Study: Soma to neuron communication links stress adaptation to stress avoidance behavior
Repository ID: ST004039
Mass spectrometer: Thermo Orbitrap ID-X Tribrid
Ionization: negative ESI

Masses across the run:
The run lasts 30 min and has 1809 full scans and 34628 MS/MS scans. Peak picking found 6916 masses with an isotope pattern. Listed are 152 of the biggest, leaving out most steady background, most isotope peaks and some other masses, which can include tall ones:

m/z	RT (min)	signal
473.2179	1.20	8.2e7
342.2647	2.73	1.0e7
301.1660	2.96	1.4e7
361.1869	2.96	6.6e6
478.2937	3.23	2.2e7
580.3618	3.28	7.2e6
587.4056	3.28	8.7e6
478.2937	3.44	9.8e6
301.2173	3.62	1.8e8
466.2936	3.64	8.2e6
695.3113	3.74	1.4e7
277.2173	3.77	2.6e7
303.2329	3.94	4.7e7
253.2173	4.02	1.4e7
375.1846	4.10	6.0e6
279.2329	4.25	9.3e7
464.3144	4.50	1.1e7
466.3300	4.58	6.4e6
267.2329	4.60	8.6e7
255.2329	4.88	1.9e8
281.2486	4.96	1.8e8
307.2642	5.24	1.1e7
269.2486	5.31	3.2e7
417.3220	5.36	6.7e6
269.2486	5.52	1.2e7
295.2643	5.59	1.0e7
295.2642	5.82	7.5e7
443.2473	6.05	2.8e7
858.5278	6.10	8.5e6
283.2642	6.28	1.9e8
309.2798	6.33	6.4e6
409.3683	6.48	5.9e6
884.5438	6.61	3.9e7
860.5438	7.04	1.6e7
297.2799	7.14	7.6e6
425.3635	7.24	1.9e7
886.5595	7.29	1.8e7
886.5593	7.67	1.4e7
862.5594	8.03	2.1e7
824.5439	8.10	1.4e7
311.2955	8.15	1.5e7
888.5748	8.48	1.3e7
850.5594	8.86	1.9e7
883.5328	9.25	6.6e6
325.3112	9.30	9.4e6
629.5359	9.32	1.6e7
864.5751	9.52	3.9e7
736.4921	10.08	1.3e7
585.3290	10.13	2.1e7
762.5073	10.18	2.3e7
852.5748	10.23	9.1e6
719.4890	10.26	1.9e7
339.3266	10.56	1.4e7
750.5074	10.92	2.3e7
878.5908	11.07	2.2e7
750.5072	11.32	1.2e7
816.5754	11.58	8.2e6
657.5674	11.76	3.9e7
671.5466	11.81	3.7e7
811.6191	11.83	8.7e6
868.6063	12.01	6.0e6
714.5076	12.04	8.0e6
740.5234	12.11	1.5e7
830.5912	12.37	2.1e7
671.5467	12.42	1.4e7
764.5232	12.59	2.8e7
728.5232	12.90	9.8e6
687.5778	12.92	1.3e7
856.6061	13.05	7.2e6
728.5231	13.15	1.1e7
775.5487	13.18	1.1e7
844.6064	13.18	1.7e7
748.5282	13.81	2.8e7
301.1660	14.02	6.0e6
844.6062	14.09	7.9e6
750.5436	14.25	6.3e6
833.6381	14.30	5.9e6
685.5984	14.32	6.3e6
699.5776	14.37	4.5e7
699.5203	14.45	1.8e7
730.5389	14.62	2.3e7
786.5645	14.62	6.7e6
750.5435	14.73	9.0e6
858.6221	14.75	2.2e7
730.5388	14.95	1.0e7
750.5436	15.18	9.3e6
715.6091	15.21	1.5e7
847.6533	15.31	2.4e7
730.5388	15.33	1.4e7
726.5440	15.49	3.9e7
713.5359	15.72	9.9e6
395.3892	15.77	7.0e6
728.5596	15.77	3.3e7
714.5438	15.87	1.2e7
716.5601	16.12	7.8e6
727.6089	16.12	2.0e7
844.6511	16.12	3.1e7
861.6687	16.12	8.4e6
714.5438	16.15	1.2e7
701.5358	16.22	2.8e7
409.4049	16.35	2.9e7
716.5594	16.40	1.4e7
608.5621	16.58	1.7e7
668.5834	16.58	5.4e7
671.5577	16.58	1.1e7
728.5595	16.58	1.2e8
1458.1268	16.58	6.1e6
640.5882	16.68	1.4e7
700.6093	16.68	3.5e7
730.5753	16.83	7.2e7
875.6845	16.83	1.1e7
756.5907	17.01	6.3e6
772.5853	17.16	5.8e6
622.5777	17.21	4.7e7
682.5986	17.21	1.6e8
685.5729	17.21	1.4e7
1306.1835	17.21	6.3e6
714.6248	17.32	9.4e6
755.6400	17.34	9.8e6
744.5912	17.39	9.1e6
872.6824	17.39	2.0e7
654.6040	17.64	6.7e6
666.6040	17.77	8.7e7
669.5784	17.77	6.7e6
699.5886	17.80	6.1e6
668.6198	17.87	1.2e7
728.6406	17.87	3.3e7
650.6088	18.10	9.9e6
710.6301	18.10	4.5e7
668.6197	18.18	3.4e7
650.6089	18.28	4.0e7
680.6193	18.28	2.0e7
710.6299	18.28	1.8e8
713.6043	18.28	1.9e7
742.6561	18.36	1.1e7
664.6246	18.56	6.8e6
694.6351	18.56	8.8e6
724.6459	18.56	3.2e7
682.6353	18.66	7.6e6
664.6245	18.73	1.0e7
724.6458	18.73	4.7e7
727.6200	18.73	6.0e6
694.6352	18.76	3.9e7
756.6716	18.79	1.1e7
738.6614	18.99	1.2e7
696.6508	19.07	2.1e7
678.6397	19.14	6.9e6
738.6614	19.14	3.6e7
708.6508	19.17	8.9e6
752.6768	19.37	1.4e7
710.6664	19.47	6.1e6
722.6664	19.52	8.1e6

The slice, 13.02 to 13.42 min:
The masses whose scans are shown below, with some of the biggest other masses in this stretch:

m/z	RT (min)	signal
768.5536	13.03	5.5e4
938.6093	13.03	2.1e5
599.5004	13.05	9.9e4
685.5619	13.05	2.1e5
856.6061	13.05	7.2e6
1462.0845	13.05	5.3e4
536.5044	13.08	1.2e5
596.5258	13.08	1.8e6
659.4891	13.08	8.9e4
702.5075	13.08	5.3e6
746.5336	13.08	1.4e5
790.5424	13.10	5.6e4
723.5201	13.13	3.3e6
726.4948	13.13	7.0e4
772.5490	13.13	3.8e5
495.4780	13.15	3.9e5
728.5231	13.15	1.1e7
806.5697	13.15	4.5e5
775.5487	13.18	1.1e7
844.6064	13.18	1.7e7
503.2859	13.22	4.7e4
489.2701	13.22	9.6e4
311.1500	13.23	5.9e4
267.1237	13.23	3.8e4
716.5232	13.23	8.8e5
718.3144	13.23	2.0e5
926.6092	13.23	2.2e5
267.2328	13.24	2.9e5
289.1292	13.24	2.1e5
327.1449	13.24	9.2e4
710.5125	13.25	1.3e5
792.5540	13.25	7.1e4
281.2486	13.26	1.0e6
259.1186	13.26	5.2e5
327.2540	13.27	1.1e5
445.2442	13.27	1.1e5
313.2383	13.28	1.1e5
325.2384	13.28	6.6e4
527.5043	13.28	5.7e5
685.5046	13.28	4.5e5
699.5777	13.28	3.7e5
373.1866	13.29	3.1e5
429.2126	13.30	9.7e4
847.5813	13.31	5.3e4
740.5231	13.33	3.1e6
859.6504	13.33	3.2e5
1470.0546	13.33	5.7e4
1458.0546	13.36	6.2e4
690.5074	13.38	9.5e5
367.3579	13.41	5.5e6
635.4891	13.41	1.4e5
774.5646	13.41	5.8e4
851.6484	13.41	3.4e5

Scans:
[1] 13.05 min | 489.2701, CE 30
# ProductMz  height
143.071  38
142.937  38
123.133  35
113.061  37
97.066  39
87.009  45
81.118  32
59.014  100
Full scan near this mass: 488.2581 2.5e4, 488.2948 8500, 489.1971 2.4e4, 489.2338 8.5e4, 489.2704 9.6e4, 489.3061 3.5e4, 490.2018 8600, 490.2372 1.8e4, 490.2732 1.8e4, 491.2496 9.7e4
Ion formula probably C24H41O10-. (p = 0.65) The spectrum may be mixed.
Peak formulas, by exact mass:
- m/z 59.014 C2H3O2-
- m/z 87.009 C3H3O3-
- m/z 97.066 C6H9O-
- m/z 113.061 C6H9O2-
- m/z 143.071 C7H11O3-

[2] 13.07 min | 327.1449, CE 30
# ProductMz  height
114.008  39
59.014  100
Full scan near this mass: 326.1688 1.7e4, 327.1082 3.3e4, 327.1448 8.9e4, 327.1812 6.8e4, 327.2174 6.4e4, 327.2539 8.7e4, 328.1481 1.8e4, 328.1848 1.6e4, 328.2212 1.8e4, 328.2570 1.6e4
Ion formula probably C16H23O7-. A better scan would help confirm this. (p = 0.88) The spectrum may be mixed.
Peak formulas, by exact mass:
- m/z 59.014 C2H3O2-

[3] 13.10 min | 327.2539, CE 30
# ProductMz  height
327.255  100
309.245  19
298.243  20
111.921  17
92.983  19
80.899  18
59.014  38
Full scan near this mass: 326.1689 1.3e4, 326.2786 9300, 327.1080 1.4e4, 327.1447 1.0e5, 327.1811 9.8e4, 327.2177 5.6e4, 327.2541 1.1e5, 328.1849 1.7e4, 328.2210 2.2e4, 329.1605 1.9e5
Ion formula probably C19H35O4-. The spectrum may be mixed.

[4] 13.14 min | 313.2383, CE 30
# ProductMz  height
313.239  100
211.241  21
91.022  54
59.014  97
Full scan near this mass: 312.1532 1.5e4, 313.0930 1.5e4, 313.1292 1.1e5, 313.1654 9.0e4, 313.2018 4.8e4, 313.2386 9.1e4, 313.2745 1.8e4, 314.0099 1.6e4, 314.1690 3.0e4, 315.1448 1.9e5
Composition C18H33O4-; not identified further. (p = 0.95).
Peak formulas, by exact mass:
- m/z 59.014 C2H3O2-
- m/z 313.239 C18H33O4- precursor

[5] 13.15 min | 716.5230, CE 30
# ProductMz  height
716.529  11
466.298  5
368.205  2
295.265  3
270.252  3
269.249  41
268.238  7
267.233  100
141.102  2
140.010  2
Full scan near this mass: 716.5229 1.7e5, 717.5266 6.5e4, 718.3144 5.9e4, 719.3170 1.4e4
C39H75NO8P-; most likely C39H76NO8P as [M-H]-. No structure assigned. (p = 1.00). Likely class: Glycerophospholipids.
Peak formulas, by exact mass:
- m/z 267.233 C17H31O2-
- m/z 269.249 C17H33O2-
- m/z 716.529 C39H75NO8P- precursor

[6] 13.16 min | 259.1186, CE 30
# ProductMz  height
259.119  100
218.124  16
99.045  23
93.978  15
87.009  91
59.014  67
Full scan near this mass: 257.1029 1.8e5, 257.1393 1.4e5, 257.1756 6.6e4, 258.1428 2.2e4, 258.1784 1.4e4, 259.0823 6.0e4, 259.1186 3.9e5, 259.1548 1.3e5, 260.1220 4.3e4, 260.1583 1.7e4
Composition C12H19O6-; not identified further. (p = 0.97).
Peak formulas, by exact mass:
- m/z 59.014 C2H3O2-
- m/z 87.009 C3H3O3-
- m/z 99.045 C5H7O2-
- m/z 259.119 C12H19O6- precursor

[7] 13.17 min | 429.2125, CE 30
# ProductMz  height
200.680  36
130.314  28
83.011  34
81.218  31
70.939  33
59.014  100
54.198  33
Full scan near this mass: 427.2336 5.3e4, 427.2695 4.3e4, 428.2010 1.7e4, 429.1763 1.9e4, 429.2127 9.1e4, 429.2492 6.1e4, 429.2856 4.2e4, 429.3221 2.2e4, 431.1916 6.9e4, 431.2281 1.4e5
Ion formula probably C21H33O9-. Some main peaks are unassigned, so the spectrum may be mixed. The spectrum may be mixed.

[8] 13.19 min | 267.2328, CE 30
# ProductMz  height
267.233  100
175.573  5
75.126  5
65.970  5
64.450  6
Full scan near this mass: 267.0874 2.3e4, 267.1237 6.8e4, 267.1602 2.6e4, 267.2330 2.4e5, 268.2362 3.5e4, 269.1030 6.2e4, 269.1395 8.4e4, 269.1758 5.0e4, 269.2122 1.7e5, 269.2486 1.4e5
Ion formula probably C17H31O2-. A better scan would help confirm this.

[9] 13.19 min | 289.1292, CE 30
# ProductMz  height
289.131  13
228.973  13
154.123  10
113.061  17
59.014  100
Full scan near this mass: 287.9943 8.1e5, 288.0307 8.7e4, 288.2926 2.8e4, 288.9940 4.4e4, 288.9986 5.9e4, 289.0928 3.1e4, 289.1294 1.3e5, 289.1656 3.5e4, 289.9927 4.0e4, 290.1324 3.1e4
Composition C13H21O7-; not identified further. (p = 0.93).
Peak formulas, by exact mass:
- m/z 59.014 C2H3O2-
- m/z 113.061 C6H9O2-
- m/z 289.131 C13H21O7- precursor

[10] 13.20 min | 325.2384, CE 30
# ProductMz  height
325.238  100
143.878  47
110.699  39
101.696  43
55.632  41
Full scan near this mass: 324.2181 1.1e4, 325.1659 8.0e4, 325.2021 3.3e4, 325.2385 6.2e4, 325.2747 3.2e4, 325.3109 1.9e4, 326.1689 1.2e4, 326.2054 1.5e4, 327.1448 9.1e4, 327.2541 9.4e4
Ion formula probably C19H33O4-. A better scan would help confirm this. The spectrum may be mixed.

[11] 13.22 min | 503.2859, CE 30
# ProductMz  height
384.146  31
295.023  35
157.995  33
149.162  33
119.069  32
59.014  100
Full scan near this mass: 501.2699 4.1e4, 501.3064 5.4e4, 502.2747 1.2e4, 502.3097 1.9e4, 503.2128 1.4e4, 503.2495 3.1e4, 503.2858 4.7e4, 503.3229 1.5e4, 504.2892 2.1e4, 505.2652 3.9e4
Ion formula probably C25H43O10-. Another ion of the same compound would help confirm this. Some main peaks are unassigned, so the spectrum may be mixed. The spectrum may be mixed.

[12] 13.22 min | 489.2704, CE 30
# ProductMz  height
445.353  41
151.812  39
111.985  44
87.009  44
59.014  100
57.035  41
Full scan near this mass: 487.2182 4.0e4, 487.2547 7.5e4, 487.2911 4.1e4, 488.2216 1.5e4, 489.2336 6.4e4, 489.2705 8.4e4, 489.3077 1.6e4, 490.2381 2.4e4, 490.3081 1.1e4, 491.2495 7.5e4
Ion formula probably C24H41O10-. A better scan would help confirm this. (p = 0.75).
Peak formulas, by exact mass:
- m/z 57.035 C3H5O-
- m/z 59.014 C2H3O2-
- m/z 87.009 C3H3O3-

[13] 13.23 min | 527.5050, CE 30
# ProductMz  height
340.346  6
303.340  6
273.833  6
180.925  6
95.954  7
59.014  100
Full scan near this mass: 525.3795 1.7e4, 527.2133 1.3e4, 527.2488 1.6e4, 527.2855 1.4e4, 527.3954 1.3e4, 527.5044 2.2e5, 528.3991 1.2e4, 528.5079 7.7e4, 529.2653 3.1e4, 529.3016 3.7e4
Ion formula probably C33H67O4-. A better scan would help confirm this. (p = 0.83).
Peak formulas, by exact mass:
- m/z 59.014 C2H3O2-

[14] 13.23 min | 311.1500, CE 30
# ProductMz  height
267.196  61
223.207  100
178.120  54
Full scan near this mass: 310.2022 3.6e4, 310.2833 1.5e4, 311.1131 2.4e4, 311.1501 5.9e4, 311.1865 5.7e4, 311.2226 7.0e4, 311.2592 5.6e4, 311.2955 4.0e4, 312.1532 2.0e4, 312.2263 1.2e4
Ion formula probably C16H23O6-. Another ion of the same compound would help confirm this. The spectrum may be mixed.

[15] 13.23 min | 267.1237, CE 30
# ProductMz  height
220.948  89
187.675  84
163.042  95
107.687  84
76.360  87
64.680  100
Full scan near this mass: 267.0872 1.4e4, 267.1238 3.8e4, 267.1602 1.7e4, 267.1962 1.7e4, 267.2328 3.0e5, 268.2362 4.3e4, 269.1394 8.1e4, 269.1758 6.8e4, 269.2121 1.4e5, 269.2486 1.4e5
Ion formula probably C14H19O5-. Another ion of the same compound would help confirm this. The spectrum may be mixed.

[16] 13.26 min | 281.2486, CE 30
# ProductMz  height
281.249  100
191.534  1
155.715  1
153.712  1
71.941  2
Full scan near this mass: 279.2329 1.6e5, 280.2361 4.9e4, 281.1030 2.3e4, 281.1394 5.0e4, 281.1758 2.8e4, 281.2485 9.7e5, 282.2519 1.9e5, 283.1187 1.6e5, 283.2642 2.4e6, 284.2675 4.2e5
Ion formula probably C18H33O2-. A better scan would help confirm this.

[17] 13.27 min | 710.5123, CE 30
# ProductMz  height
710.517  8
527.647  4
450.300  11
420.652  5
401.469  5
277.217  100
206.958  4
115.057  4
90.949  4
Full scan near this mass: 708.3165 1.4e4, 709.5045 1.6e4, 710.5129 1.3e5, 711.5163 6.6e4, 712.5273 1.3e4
A weak lead: PC O-32:4, C40H74NO7P, [M-H]-. (p = 0.69).
Peak formulas, by exact mass:
- m/z 277.217 C18H29O2-
- m/z 450.300 C22H45NO6P-
- m/z 710.517 C40H73NO7P- precursor

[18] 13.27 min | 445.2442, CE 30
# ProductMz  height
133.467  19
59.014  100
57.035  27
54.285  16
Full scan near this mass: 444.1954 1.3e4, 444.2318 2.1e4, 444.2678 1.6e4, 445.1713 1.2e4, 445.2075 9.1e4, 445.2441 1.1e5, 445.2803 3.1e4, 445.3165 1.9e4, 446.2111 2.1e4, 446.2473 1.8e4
Ion formula probably C22H37O9-. A better scan would help confirm this. (p = 0.83) The spectrum may be mixed.
Peak formulas, by exact mass:
- m/z 57.035 C3H5O-
- m/z 59.014 C2H3O2-

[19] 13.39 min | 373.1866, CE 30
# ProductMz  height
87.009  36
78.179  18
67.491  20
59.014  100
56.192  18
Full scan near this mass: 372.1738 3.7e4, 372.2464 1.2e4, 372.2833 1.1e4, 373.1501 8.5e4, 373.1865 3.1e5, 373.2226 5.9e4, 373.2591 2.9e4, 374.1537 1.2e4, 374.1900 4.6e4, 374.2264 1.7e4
Composition C18H29O8-; not identified further. (p = 0.99).
Peak formulas, by exact mass:
- m/z 59.014 C2H3O2-
- m/z 87.009 C3H3O3-

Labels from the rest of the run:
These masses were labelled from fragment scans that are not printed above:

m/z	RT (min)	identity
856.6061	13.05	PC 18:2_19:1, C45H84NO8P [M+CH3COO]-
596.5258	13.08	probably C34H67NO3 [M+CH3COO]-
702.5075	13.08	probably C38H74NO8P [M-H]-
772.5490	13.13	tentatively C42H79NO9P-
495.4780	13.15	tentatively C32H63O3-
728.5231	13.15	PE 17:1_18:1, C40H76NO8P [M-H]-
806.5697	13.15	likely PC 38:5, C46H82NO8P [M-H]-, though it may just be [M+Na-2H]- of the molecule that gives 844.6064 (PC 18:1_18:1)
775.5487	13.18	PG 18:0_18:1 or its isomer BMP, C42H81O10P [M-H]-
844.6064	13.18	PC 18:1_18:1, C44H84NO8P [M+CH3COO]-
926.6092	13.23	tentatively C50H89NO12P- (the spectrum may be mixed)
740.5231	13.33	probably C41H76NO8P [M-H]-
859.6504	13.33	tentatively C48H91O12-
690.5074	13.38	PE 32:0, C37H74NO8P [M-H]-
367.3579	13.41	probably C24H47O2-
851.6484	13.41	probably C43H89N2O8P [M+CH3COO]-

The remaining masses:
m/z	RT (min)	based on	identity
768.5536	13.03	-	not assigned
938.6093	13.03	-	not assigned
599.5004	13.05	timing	probably [M+NO3]- of the molecule that gives 596.5258 (C34H67NO3)
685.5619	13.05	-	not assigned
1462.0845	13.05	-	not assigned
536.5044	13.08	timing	probably [M-H]- of the molecule that gives 596.5258 (C34H67NO3)
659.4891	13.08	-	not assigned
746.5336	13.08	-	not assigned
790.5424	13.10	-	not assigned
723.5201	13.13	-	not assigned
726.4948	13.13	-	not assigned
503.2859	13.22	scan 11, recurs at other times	tentatively C25H43O10- (the spectrum may be mixed) (perhaps background, or a peak's tail)
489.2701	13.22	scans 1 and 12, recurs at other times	tentatively C24H41O10- (the spectrum may be mixed) (perhaps background, or a peak's tail)
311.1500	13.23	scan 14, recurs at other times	tentatively C16H23O6- (the spectrum may be mixed) (perhaps background, or a peak's tail)
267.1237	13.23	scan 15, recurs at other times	tentatively C14H19O5- (the spectrum may be mixed) (perhaps background, or a peak's tail)
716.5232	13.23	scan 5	probably C39H76NO8P [M-H]-
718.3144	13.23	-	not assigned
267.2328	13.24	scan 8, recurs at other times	tentatively C17H31O2- (perhaps background, or a peak's tail)
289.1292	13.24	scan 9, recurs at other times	C13H21O7- (perhaps background, or a peak's tail)
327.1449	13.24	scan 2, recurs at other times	tentatively C16H23O7- (the spectrum may be mixed) (perhaps background, or a peak's tail)
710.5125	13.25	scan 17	tentatively PC O-32:4, C40H74NO7P [M-H]-
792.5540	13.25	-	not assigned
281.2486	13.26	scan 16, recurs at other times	tentatively C18H33O2- (perhaps background, or a peak's tail)
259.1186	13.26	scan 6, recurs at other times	C12H19O6- (perhaps background, or a peak's tail)
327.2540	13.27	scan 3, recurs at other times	tentatively C19H35O4- (the spectrum may be mixed) (perhaps background, or a peak's tail)
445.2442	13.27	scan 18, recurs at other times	tentatively C22H37O9- (the spectrum may be mixed) (perhaps background, or a peak's tail)
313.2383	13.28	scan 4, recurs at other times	C18H33O4- (perhaps background, or a peak's tail)
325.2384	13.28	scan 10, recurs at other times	tentatively C19H33O4- (the spectrum may be mixed) (perhaps background, or a peak's tail)
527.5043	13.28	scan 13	tentatively C33H67O4-
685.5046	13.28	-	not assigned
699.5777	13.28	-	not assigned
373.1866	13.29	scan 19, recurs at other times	C18H29O8- (perhaps background, or a peak's tail)
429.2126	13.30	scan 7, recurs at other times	tentatively C21H33O9- (the spectrum may be mixed) (perhaps background, or a peak's tail)
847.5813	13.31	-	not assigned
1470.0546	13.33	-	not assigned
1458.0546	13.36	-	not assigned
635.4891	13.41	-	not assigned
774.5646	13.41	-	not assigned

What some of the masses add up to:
- At 13.08 min, 3 masses probably come from one molecule, C34H67NO3: 596.5258 [M+CH3COO]-, 536.5044 [M-H]- and 599.5004 [M+NO3]-.